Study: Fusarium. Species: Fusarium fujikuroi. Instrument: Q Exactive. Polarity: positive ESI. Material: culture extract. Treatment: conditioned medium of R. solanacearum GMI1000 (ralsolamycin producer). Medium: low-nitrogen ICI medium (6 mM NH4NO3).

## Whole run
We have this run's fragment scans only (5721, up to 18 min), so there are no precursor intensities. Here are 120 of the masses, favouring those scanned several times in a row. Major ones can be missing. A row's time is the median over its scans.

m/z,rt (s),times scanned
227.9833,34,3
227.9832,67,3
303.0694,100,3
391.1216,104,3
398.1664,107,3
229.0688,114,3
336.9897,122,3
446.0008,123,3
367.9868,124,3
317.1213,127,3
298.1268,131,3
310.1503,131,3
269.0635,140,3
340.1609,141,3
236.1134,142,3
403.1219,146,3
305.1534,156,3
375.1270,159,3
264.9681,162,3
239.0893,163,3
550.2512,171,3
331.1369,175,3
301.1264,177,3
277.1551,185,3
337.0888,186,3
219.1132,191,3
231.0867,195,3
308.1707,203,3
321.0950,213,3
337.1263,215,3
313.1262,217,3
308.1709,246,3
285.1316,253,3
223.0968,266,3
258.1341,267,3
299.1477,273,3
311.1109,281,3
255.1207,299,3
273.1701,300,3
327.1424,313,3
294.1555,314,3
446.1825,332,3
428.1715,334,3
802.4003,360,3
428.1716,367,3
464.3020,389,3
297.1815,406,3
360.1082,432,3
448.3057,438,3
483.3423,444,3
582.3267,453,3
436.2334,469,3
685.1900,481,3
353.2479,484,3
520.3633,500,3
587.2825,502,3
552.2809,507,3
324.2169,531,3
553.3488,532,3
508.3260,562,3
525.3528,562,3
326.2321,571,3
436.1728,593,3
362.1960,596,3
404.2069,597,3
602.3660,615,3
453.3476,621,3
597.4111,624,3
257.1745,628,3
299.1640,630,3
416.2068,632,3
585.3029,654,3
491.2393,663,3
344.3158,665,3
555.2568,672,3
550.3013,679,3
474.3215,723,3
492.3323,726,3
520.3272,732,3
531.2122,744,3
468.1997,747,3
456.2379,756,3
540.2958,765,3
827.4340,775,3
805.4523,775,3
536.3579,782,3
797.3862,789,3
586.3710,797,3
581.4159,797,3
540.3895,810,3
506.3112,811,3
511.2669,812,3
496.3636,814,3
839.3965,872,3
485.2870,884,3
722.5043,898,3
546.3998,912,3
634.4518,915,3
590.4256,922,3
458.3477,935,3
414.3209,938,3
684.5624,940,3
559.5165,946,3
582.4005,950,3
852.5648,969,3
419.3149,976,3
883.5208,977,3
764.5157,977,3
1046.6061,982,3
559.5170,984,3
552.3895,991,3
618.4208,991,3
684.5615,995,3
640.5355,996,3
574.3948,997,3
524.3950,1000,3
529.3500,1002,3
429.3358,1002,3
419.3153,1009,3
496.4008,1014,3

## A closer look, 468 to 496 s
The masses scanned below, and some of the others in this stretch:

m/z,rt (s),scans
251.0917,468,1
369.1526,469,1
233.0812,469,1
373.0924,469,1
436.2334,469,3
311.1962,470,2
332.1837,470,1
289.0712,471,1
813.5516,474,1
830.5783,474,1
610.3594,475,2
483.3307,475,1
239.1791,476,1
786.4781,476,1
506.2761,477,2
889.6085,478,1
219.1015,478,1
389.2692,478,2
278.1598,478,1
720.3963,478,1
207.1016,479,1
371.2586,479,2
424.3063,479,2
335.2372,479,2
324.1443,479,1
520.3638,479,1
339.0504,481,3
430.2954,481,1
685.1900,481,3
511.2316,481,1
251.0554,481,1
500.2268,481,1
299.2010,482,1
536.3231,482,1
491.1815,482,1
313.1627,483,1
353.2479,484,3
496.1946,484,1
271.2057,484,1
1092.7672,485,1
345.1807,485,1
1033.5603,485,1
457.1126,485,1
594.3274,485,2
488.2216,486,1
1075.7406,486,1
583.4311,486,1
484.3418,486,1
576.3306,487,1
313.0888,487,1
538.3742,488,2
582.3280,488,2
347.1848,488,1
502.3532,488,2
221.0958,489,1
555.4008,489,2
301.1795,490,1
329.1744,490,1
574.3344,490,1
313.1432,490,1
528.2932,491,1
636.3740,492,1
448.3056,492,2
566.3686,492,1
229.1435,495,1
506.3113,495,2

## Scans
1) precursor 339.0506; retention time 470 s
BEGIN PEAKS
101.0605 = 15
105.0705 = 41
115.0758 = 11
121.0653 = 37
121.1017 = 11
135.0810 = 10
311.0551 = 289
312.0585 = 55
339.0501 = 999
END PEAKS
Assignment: Small ions: 121.0653 C8H9O+, 105.0705 C8H9+, 101.0605 C5H9O2+. Tentative formulas, best first: C18H11O7+ 0.43. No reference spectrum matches.

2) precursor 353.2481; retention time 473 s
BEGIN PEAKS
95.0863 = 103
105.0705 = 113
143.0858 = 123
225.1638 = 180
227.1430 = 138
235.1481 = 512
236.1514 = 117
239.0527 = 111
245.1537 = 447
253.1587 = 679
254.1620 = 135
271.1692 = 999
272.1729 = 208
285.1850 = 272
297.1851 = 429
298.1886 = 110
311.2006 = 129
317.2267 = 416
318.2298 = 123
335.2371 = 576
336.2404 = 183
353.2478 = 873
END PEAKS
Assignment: Composition C24H33O2+; not identified further. A better scan would help confirm this. (p = 0.95).
Fragment ions: 95.0863 C7H11+ | 105.0705 C8H9+ | 143.0858 C11H11+ | 225.1638 C17H21+ (loss of C7H12O2) | 227.1430 C16H19O+ (loss of C8H14O) | 235.1481 C18H19+ (loss of C6H14O2) | 245.1537 C16H21O2+ (loss of C8H12) | 253.1587 C18H21O+ (loss of C6H12O) | 271.1692 C18H23O2+ (loss of C6H10) | 285.1850 C19H25O2+ (loss of C5H8) | 297.1851 C20H25O2+ (loss of C4H8) | 311.2006 C21H27O2+ (loss of C3H6) | 317.2267 C24H29+ (loss of 2 H2O) | 335.2371 C24H31O+ (loss of H2O) | 353.2478 C24H33O2+ precursor

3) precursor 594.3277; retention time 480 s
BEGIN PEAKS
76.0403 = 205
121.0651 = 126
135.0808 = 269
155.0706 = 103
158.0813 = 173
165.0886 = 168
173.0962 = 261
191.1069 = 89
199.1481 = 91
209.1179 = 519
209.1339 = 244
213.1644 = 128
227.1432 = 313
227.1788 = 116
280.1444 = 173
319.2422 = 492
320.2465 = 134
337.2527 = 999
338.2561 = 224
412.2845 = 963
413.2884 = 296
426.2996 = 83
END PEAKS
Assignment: Small ions: 155.0706 C8H11O3+, 135.0808 C9H11O+, 121.0651 C8H9O+, 76.0403 C2H6NO2+. No formula scored well. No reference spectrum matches.

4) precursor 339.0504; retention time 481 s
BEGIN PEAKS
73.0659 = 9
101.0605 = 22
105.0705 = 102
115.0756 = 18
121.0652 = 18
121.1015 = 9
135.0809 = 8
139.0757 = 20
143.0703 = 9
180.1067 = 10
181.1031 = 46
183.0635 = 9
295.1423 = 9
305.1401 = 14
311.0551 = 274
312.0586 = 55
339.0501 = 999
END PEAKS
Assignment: Small ions: 121.0652 C8H9O+, 115.0756 C6H11O2+, 105.0705 C8H9+, 101.0605 C5H9O2+. No formula scored well. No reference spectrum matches.

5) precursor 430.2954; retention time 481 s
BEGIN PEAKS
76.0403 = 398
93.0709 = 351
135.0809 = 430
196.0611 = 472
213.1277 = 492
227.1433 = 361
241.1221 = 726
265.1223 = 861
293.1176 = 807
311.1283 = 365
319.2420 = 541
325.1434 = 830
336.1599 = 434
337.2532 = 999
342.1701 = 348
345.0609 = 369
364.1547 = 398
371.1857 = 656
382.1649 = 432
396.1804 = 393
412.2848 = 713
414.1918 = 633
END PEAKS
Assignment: Ion formula probably C26H40NO4+.

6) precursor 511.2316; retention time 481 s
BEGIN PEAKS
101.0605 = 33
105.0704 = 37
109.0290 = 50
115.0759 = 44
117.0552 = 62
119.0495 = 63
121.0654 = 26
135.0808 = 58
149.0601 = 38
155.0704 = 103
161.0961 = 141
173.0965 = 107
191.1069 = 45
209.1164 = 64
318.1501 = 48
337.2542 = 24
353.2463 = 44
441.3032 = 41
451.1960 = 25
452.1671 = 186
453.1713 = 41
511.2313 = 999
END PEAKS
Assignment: Small ions: 135.0808 C9H11O+, 121.0654 C8H9O+, 117.0552 C5H9O3+, 115.0759 C6H11O2+, 109.0290 C6H5O2+, 105.0704 C8H9+, 101.0605 C5H9O2+. No formula scored well. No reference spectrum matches.

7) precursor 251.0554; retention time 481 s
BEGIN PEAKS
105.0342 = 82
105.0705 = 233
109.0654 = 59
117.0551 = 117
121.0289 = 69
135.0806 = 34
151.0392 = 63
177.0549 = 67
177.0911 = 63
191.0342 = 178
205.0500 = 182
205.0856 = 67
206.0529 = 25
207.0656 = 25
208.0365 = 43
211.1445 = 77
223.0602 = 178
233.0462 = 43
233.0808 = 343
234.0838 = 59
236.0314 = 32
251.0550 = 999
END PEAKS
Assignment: Ion C12H11O6+, likely [M+H]+ of C12H10O6; structure open. (p = 0.77).
Fragment ions: 105.0342 C7H5O+ (loss of C5H6O5) | 105.0705 C8H9+ (loss of C4H2O6) | 121.0289 C7H5O2+ (loss of C5H6O4) | 135.0806 C9H11O+ (loss of C3O5) | 151.0392 C8H7O3+ (loss of C4H4O3) | 177.0549 C10H9O3+ (loss of C2H2O3) | 191.0342 C10H7O4+ (loss of C2H4O2) | 205.0500 C11H9O4+ (loss of CH2O2) | 207.0656 C11H11O4+ (loss of CO2) | 208.0365 C10H8O5+• | 223.0602 C11H11O5+ (loss of CO) | 233.0462 C12H9O5+ (loss of H2O) | 251.0550 C12H11O6+ precursor

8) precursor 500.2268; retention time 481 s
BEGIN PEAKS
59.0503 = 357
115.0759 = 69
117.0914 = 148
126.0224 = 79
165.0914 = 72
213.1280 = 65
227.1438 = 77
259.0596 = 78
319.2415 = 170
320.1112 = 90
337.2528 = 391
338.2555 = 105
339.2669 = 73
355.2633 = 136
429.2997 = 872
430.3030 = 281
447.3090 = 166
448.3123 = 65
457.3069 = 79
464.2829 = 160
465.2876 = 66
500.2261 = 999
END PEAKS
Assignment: Small ions: 117.0914 C6H13O2+, 115.0759 C6H11O2+. No formula scored well. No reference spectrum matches.

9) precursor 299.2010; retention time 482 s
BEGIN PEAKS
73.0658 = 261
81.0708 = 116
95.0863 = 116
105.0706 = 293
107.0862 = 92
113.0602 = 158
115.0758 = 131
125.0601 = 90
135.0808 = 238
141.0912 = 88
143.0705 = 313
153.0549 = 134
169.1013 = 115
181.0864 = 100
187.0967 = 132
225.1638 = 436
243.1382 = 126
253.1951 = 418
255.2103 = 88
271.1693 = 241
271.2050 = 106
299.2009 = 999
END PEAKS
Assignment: Ion formula probably C20H27O2+. A better scan would help confirm this. (p = 0.68).
Fragment ions: 73.0658 C4H9O+ | 81.0708 C6H9+ | 95.0863 C7H11+ | 105.0706 C8H9+ (loss of C12H18O2) | 107.0862 C8H11+ (loss of C12H16O2) | 113.0602 C6H9O2+ (loss of C14H18) | 115.0758 C6H11O2+ (loss of C14H16) | 125.0601 C7H9O2+ (loss of C13H18) | 135.0808 C9H11O+ (loss of C11H16O) | 141.0912 C8H13O2+ (loss of C12H14) | 169.1013 C13H13+ (loss of C7H14O2) | 225.1638 C17H21+ (loss of C3H6O2) | 243.1382 C16H19O2+ (loss of C4H8) | 253.1951 C19H25+ (loss of CH2O2) | 255.2103 C19H27+ (loss of CO2) | 271.1693 C18H23O2+ (loss of C2H4) | 271.2050 C19H27O+ (loss of CO) | 299.2009 C20H27O2+ precursor

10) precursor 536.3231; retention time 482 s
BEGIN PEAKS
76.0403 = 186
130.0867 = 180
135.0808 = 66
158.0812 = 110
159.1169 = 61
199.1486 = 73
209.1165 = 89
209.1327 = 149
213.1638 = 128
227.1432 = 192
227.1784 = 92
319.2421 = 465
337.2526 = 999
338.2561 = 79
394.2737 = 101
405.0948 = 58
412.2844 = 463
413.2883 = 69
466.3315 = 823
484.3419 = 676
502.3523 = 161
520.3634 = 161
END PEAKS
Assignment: Small ions: 159.1169 C12H15+, 135.0808 C9H11O+, 130.0867 C6H12NO2+, 76.0403 C2H6NO2+. No formula scored well. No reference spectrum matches.

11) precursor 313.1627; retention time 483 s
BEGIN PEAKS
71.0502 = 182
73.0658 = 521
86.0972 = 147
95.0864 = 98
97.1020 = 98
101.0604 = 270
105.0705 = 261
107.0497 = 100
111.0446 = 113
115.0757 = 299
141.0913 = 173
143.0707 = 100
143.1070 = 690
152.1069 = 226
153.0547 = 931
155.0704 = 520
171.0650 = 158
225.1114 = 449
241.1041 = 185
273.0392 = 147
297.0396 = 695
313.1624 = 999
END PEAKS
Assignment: Small ions: 143.1070 C8H15O2+, 143.0707 C7H11O3+, 141.0913 C8H13O2+, 115.0757 C6H11O2+, 111.0446 C6H7O2+, 107.0497 C7H7O+, 105.0705 C8H9+, 101.0604 C5H9O2+, 97.1020 C7H13+, 95.0864 C7H11+, 86.0972 C5H12N+, 73.0658 C4H9O+. No formula scored well. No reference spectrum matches.

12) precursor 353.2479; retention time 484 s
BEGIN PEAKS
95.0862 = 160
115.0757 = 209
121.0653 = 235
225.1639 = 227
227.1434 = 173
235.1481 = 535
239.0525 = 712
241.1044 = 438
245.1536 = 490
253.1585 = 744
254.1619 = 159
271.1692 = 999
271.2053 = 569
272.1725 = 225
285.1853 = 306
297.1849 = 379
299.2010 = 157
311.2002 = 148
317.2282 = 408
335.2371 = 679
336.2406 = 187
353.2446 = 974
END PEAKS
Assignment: Mass differences fit 2 H2O to 317.2282, C5H8 to 285.1853. Small ions: 121.0653 C8H9O+, 115.0757 C6H11O2+, 95.0862 C7H11+. No formula scored well. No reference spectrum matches.

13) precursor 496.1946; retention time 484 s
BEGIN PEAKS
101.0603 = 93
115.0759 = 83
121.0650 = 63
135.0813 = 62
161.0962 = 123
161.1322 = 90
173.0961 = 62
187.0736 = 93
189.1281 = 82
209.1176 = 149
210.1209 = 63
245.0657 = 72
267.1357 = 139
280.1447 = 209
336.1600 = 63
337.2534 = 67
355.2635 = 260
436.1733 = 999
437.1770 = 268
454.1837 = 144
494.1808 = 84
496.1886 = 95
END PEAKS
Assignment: Ion C25H31NNaO8+, likely [M+Na]+ of C25H31NO8; structure open. A better scan would help confirm this. (p = 0.87).
Fragment ions: 101.0603 C5H9O2+ | 115.0759 C6H11O2+ | 121.0650 C8H9O+ | 135.0813 C9H11O+ | 161.0962 C11H13O+ | 161.1322 C12H17+ | 173.0961 C12H13O+ | 187.0736 C10H12NaO2+ | 189.1281 C13H17O+ | 209.1176 C12H17O3+ | 245.0657 C10H13O7+ | 267.1357 C16H20NaO2+ | 280.1447 C17H21NaO2+• | 336.1600 C21H22NO3+ (loss of C4H9NaO5) | 436.1733 C23H27NNaO6+ (loss of C2H4O2) | 454.1837 C23H29NNaO7+ (loss of C2H2O)

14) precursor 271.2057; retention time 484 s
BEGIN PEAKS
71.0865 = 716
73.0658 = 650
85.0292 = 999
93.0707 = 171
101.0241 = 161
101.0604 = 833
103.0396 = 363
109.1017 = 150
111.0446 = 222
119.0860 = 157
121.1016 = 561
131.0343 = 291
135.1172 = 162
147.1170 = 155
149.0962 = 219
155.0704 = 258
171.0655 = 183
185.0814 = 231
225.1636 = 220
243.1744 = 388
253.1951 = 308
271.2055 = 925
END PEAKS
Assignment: Mass differences fit H2O to 253.1951, C2H4 to 243.1744, C2H6O to 225.1636. Small ions: 147.1170 C11H15+, 135.1172 C10H15+, 121.1016 C9H13+, 119.0860 C9H11+, 109.1017 C8H13+, 93.0707 C7H9+, 73.0658 C4H9O+, 71.0865 C5H11+. No formula scored well. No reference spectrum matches.

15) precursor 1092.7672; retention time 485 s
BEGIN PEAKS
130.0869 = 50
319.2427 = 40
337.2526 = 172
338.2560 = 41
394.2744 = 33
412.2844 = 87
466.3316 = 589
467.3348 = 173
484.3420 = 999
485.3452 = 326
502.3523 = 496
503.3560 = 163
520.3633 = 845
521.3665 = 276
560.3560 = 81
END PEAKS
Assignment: Ion C60H106N3O14+, likely [2M+NH4]+ of C30H51NO7; structure open. Another ion of the same compound would help confirm this. (p = 0.76).
Fragment ions: 130.0869 C6H12NO2+ | 337.2526 C24H33O+ | 412.2844 C26H38NO3+ | 466.3316 C30H44NO3+ | 484.3420 C30H46NO4+

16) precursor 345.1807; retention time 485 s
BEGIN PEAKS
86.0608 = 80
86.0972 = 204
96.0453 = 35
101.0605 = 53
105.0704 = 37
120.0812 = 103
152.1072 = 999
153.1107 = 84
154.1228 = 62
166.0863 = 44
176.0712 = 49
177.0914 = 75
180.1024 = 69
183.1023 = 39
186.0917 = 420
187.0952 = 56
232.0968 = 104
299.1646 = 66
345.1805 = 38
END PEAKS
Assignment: Ion C19H25N2O4+, likely [M+H]+ of C19H24N2O4; structure open. (p = 0.81).
Fragment ions: 86.0608 C4H8NO+ | 86.0972 C5H12N+ | 101.0605 C5H9O2+ | 120.0812 C8H10N+ | 152.1072 C9H14NO+ (loss of C10H11NO3) | 154.1228 C9H16NO+ (loss of C10H9NO3) | 166.0863 C9H12NO2+ (loss of C10H13NO2) | 176.0712 C10H10NO2+ (loss of C9H15NO2) | 177.0914 C11H13O2+ (loss of C8H12N2O2) | 180.1024 C10H14NO2+ (loss of C9H11NO2) | 186.0917 C12H12NO+ (loss of C7H13NO3) | 232.0968 C13H14NO3+ (loss of C6H11NO) | 345.1805 C19H25N2O4+ precursor

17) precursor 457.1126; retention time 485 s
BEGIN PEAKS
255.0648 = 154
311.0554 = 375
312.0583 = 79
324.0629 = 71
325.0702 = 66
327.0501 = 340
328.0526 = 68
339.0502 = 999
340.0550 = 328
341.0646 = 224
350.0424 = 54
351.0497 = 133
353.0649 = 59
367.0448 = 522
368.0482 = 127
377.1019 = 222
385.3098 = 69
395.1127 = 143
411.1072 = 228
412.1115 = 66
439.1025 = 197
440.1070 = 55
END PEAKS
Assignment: Composition C23H21O10+; not identified further. (p = 0.99).
Fragment ions: 255.0648 C15H11O4+ | 311.0554 C17H11O6+ (loss of C6H10O4) | 325.0702 C18H13O6+ (loss of C5H8O4) | 327.0501 C17H11O7+ (loss of C6H10O3) | 339.0502 C18H11O7+ (loss of C5H10O3) | 351.0497 C19H11O7+ (loss of C4H10O3) | 353.0649 C19H13O7+ (loss of C4H8O3) | 367.0448 C19H11O8+ (loss of C4H10O2) | 377.1019 C22H17O6+ (loss of CH4O4) | 395.1127 C22H19O7+ (loss of CH2O3) | 411.1072 C22H19O8+ (loss of CH2O2) | 439.1025 C23H19O9+ (loss of H2O)

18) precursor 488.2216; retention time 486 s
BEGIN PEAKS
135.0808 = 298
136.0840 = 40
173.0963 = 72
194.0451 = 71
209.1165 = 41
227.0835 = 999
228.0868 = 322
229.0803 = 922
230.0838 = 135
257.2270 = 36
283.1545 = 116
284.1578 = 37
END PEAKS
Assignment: Small ions: 135.0808 C9H11O+. Tentative formulas, best first: C25H34N3O5S+ 0.29. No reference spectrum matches.

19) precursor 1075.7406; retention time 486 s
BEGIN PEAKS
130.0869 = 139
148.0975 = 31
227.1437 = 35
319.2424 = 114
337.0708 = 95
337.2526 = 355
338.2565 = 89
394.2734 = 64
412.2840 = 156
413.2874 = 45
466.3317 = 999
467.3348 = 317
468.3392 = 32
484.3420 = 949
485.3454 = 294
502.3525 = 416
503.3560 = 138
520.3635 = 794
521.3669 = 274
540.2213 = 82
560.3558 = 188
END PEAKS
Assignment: Comes out with scan 15, and together they fit one molecule, C30H51NO7, as [2M+NH4]+ there and [2M+H]+ here. The ion is then C60H103N2O14+.
Fragment ions: 130.0869 C6H12NO2+ | 319.2424 C24H31+ | 337.0708 C19H13O6+ | 337.2526 C24H33O+ | 394.2734 C26H36NO2+ | 412.2840 C26H38NO3+ | 466.3317 C30H44NO3+ | 484.3420 C30H46NO4+ | 502.3525 C30H48NO5+

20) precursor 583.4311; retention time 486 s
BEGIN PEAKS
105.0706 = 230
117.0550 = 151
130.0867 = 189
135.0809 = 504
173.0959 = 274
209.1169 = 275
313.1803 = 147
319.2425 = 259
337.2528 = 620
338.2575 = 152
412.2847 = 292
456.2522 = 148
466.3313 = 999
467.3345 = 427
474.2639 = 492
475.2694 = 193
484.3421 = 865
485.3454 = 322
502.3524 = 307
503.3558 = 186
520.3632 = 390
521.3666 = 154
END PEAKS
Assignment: Small ions: 135.0809 C9H11O+, 130.0867 C6H12NO2+, 117.0550 C5H9O3+, 105.0706 C8H9+. No formula scored well. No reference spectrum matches.

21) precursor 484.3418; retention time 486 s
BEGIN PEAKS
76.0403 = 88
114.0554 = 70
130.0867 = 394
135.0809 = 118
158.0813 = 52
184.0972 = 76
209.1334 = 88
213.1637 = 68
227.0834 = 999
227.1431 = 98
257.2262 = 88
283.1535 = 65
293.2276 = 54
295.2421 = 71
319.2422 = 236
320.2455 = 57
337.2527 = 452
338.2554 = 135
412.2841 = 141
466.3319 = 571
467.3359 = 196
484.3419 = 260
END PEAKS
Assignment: Mass differences fit H2O to 466.3319. Tentative formulas, best first: C23H51NO7P+ 0.54. The first would be C23H50NO7P as [M+H]+. Assuming C23H51NO7P+: fragments: 466.3319 C23H49NO6P+, 412.2841 C19H43NO6P+, 337.2527 C17H38O4P+, 257.2262 C19H29+, 227.1431 C16H19O+, 227.0834 C11H16O3P+, 213.1637 C16H21+, 209.1334 C16H17+, 184.0972 C9H14NO3+, 158.0813 C7H12NO3+, 135.0809 C9H11O+, 130.0867 C6H12NO2+, 114.0554 C5H8NO2+, 76.0403 C2H6NO2+. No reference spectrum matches.

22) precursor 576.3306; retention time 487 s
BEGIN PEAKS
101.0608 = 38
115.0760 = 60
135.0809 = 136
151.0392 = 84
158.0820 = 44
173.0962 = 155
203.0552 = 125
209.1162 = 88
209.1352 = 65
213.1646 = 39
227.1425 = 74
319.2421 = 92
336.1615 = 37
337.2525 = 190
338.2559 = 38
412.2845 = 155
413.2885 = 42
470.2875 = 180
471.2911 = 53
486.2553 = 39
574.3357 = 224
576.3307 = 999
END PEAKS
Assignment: Small ions: 158.0820 C7H12NO3+, 135.0809 C9H11O+, 115.0760 C6H11O2+. No formula scored well. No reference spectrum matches.

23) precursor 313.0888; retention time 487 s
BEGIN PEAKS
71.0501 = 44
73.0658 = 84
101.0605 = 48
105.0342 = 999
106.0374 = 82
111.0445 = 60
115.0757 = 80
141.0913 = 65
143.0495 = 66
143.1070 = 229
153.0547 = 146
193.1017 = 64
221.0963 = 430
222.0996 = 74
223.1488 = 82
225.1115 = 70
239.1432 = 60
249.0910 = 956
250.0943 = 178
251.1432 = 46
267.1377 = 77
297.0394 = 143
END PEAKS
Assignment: Small ions: 143.1070 C8H15O2+, 115.0757 C6H11O2+, 111.0445 C6H7O2+, 73.0658 C4H9O+. Tentative formulas, best first: C18H17O3S+ 0.35. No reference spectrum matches.

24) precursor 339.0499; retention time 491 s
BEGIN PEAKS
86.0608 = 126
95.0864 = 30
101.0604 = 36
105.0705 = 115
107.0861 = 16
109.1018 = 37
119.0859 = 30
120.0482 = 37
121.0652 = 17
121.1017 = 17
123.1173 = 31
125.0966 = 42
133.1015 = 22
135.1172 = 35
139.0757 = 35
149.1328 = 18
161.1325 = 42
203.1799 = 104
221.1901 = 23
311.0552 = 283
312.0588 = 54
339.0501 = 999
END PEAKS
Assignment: Mass differences fit CO to 311.0552. Small ions: 135.1172 C10H15+, 133.1015 C10H13+, 125.0966 C8H13O+, 123.1173 C9H15+, 121.1017 C9H13+, 121.0652 C8H9O+, 119.0859 C9H11+, 109.1018 C8H13+, 107.0861 C8H11+, 105.0705 C8H9+, 101.0604 C5H9O2+, 95.0864 C7H11+, 86.0608 C4H8NO+. No formula scored well. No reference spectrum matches.

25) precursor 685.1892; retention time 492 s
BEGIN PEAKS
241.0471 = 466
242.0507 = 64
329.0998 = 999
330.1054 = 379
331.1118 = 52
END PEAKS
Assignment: Tentative formulas, best first: C31H38ClO15+ 0.14. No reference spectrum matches.

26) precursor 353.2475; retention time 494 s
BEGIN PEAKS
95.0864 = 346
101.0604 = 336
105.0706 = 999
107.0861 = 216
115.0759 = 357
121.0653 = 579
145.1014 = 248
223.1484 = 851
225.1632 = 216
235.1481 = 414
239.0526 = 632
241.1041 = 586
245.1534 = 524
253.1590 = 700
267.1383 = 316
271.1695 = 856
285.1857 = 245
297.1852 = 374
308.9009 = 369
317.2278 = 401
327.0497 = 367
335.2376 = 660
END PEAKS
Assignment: Composition C24H33O2+; not identified further. (p = 0.99).
Fragment ions: 95.0864 C7H11+ | 101.0604 C5H9O2+ | 105.0706 C8H9+ | 107.0861 C8H11+ | 115.0759 C6H11O2+ | 121.0653 C8H9O+ | 145.1014 C11H13+ | 223.1484 C17H19+ (loss of C7H14O2) | 235.1481 C18H19+ (loss of C6H14O2) | 245.1534 C16H21O2+ (loss of C8H12) | 253.1590 C18H21O+ (loss of C6H12O) | 267.1383 C18H19O2+ (loss of C6H14) | 271.1695 C18H23O2+ (loss of C6H10) | 285.1857 C19H25O2+ (loss of C5H8) | 297.1852 C20H25O2+ (loss of C4H8) | 317.2278 C24H29+ (loss of 2 H2O) | 335.2376 C24H31O+ (loss of H2O)

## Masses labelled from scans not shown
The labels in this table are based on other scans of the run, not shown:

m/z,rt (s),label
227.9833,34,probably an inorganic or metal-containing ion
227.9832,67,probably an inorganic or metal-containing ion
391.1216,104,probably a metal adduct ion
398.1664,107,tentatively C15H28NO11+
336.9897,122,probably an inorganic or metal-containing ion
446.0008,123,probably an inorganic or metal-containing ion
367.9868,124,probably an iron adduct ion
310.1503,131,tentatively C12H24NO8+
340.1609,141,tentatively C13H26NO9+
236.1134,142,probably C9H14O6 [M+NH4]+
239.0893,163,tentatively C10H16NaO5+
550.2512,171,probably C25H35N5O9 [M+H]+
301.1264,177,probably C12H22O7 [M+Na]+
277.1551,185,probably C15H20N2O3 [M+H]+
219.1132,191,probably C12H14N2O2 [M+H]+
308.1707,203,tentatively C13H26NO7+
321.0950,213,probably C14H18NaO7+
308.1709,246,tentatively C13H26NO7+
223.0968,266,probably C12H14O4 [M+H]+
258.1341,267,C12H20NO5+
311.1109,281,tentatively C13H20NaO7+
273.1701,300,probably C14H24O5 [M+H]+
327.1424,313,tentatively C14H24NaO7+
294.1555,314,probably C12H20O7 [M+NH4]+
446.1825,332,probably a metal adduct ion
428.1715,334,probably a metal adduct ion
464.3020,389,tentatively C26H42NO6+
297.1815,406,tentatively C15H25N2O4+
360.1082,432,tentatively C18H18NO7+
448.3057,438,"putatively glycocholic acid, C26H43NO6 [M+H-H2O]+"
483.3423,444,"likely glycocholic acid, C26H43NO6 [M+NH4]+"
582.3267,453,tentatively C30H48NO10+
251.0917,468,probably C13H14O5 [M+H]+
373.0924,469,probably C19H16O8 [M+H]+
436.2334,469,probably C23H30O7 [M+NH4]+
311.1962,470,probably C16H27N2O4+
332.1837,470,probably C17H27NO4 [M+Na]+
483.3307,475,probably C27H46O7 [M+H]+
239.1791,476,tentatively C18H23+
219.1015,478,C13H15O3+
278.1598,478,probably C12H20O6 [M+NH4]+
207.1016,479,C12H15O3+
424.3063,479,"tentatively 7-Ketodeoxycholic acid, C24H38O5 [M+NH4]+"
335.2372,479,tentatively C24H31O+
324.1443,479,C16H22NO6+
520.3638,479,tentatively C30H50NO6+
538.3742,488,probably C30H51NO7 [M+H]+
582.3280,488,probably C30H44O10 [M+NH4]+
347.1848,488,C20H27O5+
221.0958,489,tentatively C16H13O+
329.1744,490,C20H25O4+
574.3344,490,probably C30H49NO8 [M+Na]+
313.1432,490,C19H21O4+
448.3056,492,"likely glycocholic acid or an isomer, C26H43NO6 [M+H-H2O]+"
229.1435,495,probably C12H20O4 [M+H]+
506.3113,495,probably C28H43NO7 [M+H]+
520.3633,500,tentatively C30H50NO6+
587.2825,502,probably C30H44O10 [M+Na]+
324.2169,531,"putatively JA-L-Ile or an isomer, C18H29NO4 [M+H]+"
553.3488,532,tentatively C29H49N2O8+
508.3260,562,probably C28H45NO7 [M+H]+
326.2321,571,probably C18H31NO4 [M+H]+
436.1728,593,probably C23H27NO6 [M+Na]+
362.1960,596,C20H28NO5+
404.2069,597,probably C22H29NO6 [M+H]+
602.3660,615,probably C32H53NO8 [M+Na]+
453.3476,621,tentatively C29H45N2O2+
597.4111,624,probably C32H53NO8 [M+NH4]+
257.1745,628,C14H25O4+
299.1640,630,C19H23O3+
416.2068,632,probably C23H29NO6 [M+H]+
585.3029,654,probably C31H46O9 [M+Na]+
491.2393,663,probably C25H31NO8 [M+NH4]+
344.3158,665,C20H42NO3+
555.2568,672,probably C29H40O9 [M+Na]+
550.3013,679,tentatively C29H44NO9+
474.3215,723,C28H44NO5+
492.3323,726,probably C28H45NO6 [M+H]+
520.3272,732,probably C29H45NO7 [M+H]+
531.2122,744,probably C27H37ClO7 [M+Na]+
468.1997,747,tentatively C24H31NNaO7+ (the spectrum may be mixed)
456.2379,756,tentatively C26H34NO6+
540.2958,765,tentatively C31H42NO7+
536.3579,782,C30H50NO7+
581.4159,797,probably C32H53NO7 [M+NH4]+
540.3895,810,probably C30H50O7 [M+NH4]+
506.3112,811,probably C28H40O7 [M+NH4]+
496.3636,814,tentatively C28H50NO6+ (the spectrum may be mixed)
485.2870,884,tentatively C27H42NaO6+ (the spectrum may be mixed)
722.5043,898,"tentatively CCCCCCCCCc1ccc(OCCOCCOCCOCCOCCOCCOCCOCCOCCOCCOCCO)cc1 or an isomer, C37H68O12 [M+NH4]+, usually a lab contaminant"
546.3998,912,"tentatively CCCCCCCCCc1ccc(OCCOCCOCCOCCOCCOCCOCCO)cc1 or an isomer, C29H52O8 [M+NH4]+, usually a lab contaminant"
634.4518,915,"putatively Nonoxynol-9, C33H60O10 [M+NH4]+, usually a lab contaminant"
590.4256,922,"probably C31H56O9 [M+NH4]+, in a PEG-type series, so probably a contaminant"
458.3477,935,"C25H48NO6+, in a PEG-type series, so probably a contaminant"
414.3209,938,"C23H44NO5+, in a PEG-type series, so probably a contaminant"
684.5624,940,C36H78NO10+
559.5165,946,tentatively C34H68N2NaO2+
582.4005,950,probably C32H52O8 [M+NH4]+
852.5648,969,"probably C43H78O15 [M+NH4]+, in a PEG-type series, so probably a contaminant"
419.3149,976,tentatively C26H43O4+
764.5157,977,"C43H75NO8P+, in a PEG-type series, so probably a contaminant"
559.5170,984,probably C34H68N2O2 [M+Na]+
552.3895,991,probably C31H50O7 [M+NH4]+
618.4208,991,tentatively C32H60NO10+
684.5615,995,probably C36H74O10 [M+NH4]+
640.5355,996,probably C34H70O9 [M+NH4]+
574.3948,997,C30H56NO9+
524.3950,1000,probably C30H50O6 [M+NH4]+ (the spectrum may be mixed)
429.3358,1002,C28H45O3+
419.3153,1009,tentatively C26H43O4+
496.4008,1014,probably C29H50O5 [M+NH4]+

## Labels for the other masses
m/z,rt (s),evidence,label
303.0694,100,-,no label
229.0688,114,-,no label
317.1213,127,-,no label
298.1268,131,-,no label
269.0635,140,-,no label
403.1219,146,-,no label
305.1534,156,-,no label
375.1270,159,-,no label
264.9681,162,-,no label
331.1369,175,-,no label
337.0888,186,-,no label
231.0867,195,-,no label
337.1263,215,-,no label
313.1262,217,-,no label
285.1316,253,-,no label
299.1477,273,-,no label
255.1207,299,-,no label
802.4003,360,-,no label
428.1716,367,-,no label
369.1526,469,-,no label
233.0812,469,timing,probably [M+H-H2O]+ of the molecule that gives 251.0917 (C13H14O5)
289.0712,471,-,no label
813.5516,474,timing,probably [2M+H]+ of the molecule that gives 424.3063 (tentatively 7-Ketodeoxycholic acid)
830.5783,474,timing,probably [2M+NH4]+ of the molecule that gives 424.3063 (tentatively 7-Ketodeoxycholic acid)
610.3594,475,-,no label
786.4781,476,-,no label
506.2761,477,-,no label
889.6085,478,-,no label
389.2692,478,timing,probably [M+H-H2O]+ of the molecule that gives 424.3063 (tentatively 7-Ketodeoxycholic acid)
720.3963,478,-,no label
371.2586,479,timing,probably [M+H-2H2O]+ of the molecule that gives 424.3063 (tentatively 7-Ketodeoxycholic acid)
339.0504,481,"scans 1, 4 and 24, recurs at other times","no label (perhaps background, or a peak's tail)"
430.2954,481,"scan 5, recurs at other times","tentatively C26H40NO4+ (perhaps background, or a peak's tail)"
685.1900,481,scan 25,no label
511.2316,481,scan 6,no label
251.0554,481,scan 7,probably C12H10O6 [M+H]+
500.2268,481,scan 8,no label
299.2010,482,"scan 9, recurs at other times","tentatively C20H27O2+ (perhaps background, or a peak's tail)"
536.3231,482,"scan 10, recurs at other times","no label (perhaps background, or a peak's tail)"
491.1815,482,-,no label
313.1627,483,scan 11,no label
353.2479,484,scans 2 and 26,probably C24H33O2+
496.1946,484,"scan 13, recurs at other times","probably C25H31NO8 [M+Na]+ (perhaps background, or a peak's tail)"
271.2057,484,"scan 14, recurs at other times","no label (perhaps background, or a peak's tail)"
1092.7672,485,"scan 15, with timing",probably [2M+NH4]+ of the molecule that gives 538.3742 (C30H51NO7)
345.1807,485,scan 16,probably C19H24N2O4 [M+H]+
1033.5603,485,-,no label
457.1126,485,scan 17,C23H21O10+
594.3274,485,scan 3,no label
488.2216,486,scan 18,no label
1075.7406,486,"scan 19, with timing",probably [2M+H]+ of the molecule that gives 538.3742 (C30H51NO7)
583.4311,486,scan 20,no label
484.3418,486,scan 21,no label
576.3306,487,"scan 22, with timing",probably [M+K]+ of the molecule that gives 538.3742 (C30H51NO7)
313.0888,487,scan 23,no label
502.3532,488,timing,probably [M+H-2H2O]+ of the molecule that gives 538.3742 (C30H51NO7)
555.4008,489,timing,probably [M+NH4]+ of the molecule that gives 538.3742 (C30H51NO7)
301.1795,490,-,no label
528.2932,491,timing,probably [M+Na]+ of the molecule that gives 506.3113 (C28H43NO7)
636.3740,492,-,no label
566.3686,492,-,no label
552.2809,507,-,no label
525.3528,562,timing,probably [M+NH4]+ of the molecule that gives 508.3260 (C28H45NO7)
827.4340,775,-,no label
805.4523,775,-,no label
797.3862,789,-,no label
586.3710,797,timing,probably [M+Na]+ of the molecule that gives 581.4159 (C32H53NO7)
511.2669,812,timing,probably [M+Na]+ of the molecule that gives 506.3112 (C28H40O7)
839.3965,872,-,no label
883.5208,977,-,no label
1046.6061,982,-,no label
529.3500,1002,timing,probably [M+Na]+ of the molecule that gives 524.3950 (C30H50O6)

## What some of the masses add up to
- At 468 s, 2 masses probably come from one molecule, C13H14O5: 251.0917 [M+H]+ and 233.0812 [M+H-H2O]+.
- At 479 s, 5 masses probably come from one molecule, tentatively 7-Ketodeoxycholic acid (C24H38O5): 424.3063 [M+NH4]+, 389.2692 [M+H-H2O]+, 371.2586 [M+H-2H2O]+, 813.5516 [2M+H]+ and 830.5783 [2M+NH4]+.
- At 488 s, 6 masses probably come from one molecule, C30H51NO7: 538.3742 [M+H]+, 555.4008 [M+NH4]+, 576.3306 [M+K]+, 502.3532 [M+H-2H2O]+, 1075.7406 [2M+H]+ and 1092.7672 [2M+NH4]+.
- At 495 s, 2 masses probably come from one molecule, C28H43NO7: 506.3113 [M+H]+ and 528.2932 [M+Na]+.
- At 562 s, 2 masses probably come from one molecule, C28H45NO7: 508.3260 [M+H]+ and 525.3528 [M+NH4]+.
- At 797 s, 2 masses probably come from one molecule, C32H53NO7: 581.4159 [M+NH4]+ and 586.3710 [M+Na]+.
- At 811 s, 2 masses probably come from one molecule, C28H40O7: 506.3112 [M+NH4]+ and 511.2669 [M+Na]+.
- At 1000 s, 2 masses probably come from one molecule, C30H50O6: 524.3950 [M+NH4]+ and 529.3500 [M+Na]+.